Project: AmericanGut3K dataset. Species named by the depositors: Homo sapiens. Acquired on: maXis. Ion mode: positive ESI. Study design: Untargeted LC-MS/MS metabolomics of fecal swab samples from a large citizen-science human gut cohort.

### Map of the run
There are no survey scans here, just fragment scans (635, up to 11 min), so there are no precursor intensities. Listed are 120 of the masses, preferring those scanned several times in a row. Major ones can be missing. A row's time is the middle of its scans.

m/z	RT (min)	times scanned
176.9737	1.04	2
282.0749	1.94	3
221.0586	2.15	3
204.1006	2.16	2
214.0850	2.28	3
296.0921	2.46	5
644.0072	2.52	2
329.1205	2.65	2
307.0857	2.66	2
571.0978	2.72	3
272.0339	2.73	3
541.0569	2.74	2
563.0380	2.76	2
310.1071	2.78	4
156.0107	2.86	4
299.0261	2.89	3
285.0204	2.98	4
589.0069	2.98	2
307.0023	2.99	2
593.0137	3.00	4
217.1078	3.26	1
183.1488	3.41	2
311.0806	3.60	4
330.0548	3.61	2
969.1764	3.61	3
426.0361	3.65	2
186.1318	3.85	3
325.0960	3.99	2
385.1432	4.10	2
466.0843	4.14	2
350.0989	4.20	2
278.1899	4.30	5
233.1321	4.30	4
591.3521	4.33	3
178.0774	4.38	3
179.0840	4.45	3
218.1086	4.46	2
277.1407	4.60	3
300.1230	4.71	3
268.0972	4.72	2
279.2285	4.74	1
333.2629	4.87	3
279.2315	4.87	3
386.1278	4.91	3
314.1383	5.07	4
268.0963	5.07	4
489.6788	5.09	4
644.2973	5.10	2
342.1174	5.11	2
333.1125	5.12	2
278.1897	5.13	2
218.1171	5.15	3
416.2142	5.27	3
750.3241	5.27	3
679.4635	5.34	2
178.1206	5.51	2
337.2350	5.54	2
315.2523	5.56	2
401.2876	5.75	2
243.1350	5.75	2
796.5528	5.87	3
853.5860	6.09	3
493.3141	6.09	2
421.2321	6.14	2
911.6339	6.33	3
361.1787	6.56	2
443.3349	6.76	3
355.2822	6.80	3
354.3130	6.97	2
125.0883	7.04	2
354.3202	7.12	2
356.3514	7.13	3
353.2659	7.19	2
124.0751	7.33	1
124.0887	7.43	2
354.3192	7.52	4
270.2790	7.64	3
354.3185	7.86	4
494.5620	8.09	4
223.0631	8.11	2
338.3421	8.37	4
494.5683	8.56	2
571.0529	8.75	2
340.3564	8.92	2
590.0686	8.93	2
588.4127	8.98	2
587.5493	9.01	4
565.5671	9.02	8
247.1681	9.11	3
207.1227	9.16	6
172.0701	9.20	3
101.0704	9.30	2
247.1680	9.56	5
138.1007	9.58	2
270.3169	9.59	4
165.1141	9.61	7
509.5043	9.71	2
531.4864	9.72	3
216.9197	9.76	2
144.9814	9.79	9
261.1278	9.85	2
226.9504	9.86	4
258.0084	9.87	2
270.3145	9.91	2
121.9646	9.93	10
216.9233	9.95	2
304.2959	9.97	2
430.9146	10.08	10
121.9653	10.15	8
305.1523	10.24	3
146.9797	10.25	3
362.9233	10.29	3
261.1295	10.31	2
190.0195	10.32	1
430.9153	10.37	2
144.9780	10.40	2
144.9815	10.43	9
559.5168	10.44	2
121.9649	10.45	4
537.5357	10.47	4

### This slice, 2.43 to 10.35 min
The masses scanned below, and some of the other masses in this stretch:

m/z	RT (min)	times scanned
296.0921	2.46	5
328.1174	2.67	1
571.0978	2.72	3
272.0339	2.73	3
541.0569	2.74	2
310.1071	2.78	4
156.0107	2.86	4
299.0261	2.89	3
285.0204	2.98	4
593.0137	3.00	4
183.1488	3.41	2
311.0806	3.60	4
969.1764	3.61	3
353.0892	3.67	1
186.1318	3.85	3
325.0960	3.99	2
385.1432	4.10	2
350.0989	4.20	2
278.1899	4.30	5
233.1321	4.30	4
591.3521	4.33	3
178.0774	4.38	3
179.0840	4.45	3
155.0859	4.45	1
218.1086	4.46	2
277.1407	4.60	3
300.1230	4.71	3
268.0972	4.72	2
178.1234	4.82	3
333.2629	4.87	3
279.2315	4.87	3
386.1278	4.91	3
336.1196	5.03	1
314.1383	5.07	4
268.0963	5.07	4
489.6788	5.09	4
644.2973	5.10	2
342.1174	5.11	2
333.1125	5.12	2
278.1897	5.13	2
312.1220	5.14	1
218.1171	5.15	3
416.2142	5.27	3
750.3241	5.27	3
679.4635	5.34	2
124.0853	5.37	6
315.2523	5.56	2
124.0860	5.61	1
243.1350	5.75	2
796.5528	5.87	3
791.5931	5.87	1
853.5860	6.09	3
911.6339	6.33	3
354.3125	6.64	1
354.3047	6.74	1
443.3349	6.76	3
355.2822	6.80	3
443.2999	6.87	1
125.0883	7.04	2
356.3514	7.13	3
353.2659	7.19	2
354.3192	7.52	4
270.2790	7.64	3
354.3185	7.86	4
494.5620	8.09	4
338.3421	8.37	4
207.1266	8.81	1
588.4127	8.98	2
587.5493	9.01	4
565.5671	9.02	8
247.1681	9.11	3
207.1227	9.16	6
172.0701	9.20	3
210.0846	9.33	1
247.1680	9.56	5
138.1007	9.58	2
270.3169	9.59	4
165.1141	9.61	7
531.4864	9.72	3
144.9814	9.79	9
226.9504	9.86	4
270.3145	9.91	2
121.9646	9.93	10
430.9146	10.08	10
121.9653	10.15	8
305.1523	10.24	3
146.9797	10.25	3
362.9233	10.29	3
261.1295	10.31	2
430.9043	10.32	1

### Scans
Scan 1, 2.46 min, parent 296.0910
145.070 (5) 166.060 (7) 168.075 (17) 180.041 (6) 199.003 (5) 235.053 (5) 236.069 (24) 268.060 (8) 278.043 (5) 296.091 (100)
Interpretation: Losses from the precursor: C2H4 to 268.060, C2H4O2 to 236.069. Ion formula probably C17H14NO4+. A better scan would help confirm this.

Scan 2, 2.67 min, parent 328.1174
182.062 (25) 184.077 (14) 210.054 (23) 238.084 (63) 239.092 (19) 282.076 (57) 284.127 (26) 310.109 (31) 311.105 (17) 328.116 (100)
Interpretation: Losses from the precursor: CO2 to 284.127, C2H6O to 282.076. Ion formula probably C18H18NO5+.
Structure candidates for C18H17NO5 [M+H]+, most likely first: CCOC(=O)c1ccc(N=Cc2ccc(OC)c(C(=O)O)c2)cc1, p=0.06; CCOC(=O)c1cc2n(c1C1(O)OC(=O)c3ccccc31)CCC2, p=0.04; none of these, p=0.90

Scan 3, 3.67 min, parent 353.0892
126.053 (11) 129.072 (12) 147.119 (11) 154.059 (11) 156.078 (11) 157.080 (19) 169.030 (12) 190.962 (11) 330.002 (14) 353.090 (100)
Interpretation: Ion formula probably C14H17N4O5S+. A better scan would help confirm this.

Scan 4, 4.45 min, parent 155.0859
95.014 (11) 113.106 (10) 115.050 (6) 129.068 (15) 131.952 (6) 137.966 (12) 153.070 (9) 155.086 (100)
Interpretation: Ion formula probably C12H11+.

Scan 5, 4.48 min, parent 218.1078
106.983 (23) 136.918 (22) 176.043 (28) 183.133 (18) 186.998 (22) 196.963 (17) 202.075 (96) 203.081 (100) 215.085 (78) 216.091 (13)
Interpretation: Likely metal adduct ion.

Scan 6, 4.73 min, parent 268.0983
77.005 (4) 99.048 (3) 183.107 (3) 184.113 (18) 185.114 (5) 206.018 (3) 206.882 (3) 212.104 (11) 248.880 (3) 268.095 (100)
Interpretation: Ion formula probably C16H14NO3+. A better scan would help confirm this.

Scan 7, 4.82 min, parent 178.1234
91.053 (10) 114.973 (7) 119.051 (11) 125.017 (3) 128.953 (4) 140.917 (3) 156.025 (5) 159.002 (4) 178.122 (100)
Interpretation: Ion formula probably C11H16NO+. A better scan would help confirm this.

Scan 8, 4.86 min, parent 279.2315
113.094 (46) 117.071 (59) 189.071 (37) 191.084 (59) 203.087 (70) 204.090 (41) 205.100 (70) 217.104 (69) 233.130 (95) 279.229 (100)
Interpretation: Formula: undetermined. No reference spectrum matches.

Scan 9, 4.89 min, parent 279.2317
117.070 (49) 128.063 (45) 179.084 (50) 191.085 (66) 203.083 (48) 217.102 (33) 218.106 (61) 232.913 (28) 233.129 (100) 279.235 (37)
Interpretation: Ion formula probably C18H31O2+.

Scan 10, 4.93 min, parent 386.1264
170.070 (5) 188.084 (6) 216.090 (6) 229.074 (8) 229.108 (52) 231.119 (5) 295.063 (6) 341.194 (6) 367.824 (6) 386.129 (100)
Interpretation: Losses from the precursor: C3H9NO2 to 295.063. Likely formula C18H19N5O3S ([M+H]+, ion C18H20N5O3S+). A better scan would help confirm this.

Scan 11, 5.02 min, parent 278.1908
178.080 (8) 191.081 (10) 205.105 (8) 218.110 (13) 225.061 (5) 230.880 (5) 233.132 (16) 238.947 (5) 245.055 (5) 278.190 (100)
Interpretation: Losses from the precursor: C2H7N to 233.132. Composition C20H24N+; not identified further.

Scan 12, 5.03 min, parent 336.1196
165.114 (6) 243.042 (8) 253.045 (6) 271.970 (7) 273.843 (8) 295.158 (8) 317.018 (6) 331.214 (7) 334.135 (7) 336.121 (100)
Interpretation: Composition C18H19NNaO4+; not identified further. Another ion of the same compound would help confirm this.

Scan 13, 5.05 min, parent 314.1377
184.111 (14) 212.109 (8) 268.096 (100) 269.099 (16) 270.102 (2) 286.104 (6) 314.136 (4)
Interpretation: Losses from the precursor: C2H6O to 268.096. [M+H]+ of C18H19NO4, probably Coumarin 314, CCOC(=O)c1cc2cc3c4c(c2oc1=O)CCCN4CCC3. Class: Coumarins and derivatives.
Structure candidates for C18H19NO4 [M+H]+, most likely first: Coumarin 314, CCOC(=O)c1cc2cc3c4c(c2oc1=O)CCCN4CCC3, p=0.89; none of these, p=0.11

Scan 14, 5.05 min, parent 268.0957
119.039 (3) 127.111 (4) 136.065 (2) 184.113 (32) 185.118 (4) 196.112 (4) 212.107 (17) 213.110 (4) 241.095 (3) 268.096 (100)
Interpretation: Ion formula probably C16H14NO3+. A better scan would help confirm this.

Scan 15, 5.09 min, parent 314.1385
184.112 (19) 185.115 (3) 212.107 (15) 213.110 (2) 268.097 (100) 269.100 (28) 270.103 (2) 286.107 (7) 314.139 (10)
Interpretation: Losses from the precursor: C2H6O to 268.097. [M+H]+ of C18H19NO4, probably Coumarin 314, CCOC(=O)c1cc2cc3c4c(c2oc1=O)CCCN4CCC3. Class: Coumarins and derivatives.
Structure candidates for C18H19NO4 [M+H]+, most likely first: Coumarin 314, CCOC(=O)c1cc2cc3c4c(c2oc1=O)CCCN4CCC3, p=0.88; none of these, p=0.12

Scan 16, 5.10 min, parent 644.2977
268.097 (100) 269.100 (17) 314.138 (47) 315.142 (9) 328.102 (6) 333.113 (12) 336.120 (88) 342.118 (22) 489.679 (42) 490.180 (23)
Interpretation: Comes out with scan 13, and together they fit one molecule, C18H19NO4, as [M+H]+ there and [2M+NH4]+ here. [2M+NH4]+ of C18H19NO4, probably Coumarin 314, CCOC(=O)c1cc2cc3c4c(c2oc1=O)CCCN4CCC3. Class: Coumarins and derivatives. Another ion of the same compound would help confirm this.

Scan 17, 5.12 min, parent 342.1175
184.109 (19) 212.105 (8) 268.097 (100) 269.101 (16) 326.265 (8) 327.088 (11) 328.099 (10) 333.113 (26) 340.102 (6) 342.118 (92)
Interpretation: Likely metal adduct ion.

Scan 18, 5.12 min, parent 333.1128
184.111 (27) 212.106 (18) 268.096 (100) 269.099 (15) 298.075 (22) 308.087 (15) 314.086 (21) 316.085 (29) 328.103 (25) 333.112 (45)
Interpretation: Likely metal adduct ion.

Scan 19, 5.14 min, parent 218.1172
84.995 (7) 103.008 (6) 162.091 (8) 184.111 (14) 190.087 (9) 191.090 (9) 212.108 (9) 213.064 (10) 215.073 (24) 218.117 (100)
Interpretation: Losses from the precursor: C2H4 to 190.087. Ion formula probably C13H16NO2+.

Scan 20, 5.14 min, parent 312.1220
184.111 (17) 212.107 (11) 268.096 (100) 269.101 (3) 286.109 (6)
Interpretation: Likely formula C18H17NO4 ([M+H]+, ion C18H18NO4+).
Structure candidates for C18H17NO4 [M+H]+, most likely first: C=COC(=O)c1cc2cc3c4c(c2oc1=O)CCCN4CCC3 (in silico), p=0.10; none of these, p=0.90

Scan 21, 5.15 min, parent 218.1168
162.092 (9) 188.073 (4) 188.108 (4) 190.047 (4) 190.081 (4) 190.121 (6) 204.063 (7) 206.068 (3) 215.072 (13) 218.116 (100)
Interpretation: Losses from the precursor: CO to 190.121. Ion formula probably C13H16NO2+.

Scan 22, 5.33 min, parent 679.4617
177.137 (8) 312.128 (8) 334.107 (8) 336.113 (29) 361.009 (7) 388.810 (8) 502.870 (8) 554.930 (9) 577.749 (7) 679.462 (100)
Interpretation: Ion formula probably C33H68NaO12+. Another ion of the same compound would help confirm this.

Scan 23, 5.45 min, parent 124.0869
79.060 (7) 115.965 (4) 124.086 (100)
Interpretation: Ion formula probably C6H10N3+. A better scan would help confirm this.

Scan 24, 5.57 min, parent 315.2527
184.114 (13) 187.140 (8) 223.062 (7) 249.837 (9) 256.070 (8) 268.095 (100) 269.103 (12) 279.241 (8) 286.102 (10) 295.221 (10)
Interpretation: Ion formula probably C18H35O4+. A better scan would help confirm this. Some main peaks are unassigned, so the spectrum may be mixed.

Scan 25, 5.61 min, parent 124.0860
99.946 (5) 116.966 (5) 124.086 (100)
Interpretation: Composition C6H10N3+; not identified further. A better scan would help confirm this.

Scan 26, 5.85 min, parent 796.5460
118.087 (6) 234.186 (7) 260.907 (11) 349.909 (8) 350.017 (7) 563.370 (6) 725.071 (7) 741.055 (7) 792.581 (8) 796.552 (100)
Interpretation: Ion formula probably C42H80NNaO9P+. Another ion of the same compound would help confirm this.

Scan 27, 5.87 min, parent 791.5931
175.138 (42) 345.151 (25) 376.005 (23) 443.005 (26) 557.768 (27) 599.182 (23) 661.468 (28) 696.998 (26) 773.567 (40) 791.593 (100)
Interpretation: Ion formula probably C42H84N2O9P+. A better scan would help confirm this. Some main peaks are unassigned, so the spectrum may be mixed.

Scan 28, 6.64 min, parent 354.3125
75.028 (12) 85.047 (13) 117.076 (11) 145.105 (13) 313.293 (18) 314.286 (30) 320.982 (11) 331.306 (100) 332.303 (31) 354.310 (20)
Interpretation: Composition C23H41NNa+; not identified further. Another ion of the same compound would help confirm this. Some main peaks are unassigned, so the spectrum may be mixed.

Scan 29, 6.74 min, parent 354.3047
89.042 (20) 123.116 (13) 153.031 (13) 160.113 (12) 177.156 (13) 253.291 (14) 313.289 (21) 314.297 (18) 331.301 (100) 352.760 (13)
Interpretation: Low-mass fragments fit 123.116 C9H15+. Formula: undetermined. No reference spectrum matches.

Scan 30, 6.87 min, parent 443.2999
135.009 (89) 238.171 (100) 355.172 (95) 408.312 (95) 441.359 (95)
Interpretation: Ion formula probably C24H43O7+.

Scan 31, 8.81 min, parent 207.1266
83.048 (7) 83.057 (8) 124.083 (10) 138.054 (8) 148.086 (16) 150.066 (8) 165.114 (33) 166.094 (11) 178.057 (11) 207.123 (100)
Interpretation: Likely formula C10H14N4O ([M+H]+, ion C10H15N4O+).

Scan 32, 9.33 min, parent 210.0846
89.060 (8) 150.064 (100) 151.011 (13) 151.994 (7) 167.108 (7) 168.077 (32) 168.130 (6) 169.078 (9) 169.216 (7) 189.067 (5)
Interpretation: Losses from the precursor: C3H9N to 151.011, C2H4O2 to 150.064. Low-mass fragments fit 89.060 C4H9O2+. Formula: undetermined. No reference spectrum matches.

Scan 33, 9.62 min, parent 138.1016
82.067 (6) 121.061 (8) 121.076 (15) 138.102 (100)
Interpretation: Ion formula probably C7H12N3+. A better scan would help confirm this.

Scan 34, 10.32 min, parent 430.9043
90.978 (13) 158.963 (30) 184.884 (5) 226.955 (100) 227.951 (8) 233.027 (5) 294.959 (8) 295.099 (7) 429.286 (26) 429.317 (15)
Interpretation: Likely inorganic or metal-containing ion.

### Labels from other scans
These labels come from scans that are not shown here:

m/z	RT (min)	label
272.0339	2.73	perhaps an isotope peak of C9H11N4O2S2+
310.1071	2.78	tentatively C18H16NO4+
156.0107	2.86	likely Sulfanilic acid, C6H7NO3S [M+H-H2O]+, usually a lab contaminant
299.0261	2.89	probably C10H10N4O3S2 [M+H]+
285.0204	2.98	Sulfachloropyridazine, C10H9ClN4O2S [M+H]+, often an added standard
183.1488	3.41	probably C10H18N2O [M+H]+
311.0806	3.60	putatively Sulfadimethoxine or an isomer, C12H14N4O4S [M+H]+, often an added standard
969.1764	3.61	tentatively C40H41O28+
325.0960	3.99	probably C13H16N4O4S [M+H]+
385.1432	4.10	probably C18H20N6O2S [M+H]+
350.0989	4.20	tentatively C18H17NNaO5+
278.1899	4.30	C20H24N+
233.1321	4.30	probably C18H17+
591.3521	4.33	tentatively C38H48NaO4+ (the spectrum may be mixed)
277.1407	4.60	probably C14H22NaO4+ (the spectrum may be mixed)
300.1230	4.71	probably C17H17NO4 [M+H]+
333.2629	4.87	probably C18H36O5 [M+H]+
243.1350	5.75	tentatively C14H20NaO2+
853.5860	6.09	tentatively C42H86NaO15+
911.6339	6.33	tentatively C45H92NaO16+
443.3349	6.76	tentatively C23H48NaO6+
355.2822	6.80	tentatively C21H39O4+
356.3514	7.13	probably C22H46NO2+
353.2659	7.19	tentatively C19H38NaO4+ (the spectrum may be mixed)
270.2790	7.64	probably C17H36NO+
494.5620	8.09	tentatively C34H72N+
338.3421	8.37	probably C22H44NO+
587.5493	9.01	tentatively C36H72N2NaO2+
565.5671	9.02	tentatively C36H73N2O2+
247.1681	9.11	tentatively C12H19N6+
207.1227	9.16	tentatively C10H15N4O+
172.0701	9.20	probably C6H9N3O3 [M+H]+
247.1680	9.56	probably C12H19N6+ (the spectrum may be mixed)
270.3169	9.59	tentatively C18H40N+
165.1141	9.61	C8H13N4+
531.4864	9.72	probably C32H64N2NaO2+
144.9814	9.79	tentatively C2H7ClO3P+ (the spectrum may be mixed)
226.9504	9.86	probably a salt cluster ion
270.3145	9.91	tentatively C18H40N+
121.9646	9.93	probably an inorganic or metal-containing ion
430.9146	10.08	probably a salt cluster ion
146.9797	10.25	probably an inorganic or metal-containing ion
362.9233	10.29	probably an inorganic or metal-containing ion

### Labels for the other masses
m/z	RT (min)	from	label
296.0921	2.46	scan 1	tentatively C17H14NO4+
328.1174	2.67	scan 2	tentatively C18H18NO5+
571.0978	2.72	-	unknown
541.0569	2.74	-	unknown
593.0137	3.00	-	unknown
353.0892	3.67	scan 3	tentatively C14H17N4O5S+
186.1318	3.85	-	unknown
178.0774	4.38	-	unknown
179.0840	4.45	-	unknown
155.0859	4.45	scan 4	tentatively C12H11+
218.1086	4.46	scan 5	probably a metal adduct ion
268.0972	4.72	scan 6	tentatively C16H14NO3+
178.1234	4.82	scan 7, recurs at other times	tentatively C11H16NO+ (perhaps background, or a peak's tail)
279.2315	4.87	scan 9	tentatively C18H31O2+
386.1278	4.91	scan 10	probably C18H19N5O3S [M+H]+
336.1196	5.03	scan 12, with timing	probably [M+Na]+ of the molecule that gives 314.1383 (likely Coumarin 314), usually a lab contaminant
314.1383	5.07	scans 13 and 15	likely Coumarin 314, C18H19NO4 [M+H]+, usually a lab contaminant
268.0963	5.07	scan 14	tentatively C16H14NO3+
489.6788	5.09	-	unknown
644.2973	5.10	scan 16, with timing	probably [2M+NH4]+ of the molecule that gives 314.1383 (likely Coumarin 314), usually a lab contaminant
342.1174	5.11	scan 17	probably a metal adduct ion
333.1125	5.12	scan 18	probably a metal adduct ion
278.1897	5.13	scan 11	probably C20H24N+
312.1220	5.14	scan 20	probably C18H17NO4 [M+H]+
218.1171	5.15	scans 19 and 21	tentatively C13H16NO2+
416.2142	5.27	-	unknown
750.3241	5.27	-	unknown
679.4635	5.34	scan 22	tentatively C33H68NaO12+
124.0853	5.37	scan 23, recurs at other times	tentatively C6H10N3+ (perhaps background, or a peak's tail)
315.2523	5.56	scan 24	tentatively C18H35O4+ (the spectrum may be mixed)
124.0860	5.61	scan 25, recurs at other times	probably C6H10N3+ (perhaps background, or a peak's tail)
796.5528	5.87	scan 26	tentatively C42H80NNaO9P+
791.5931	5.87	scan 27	tentatively C42H84N2O9P+ (the spectrum may be mixed)
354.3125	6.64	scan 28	probably C23H41NNa+ (the spectrum may be mixed)
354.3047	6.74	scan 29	unknown
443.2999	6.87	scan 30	tentatively C24H43O7+
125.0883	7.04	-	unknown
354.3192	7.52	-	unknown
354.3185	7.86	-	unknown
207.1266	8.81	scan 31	probably C10H14N4O [M+H]+
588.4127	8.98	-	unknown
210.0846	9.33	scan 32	unknown
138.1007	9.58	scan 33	tentatively C7H12N3+
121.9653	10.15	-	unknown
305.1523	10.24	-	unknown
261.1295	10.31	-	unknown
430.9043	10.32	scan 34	probably an inorganic or metal-containing ion

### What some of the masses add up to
- At 5.07 min, 3 masses probably come from one molecule, likely Coumarin 314 (C18H19NO4), usually a lab contaminant: 314.1383 [M+H]+, 336.1196 [M+Na]+ and 644.2973 [2M+NH4]+.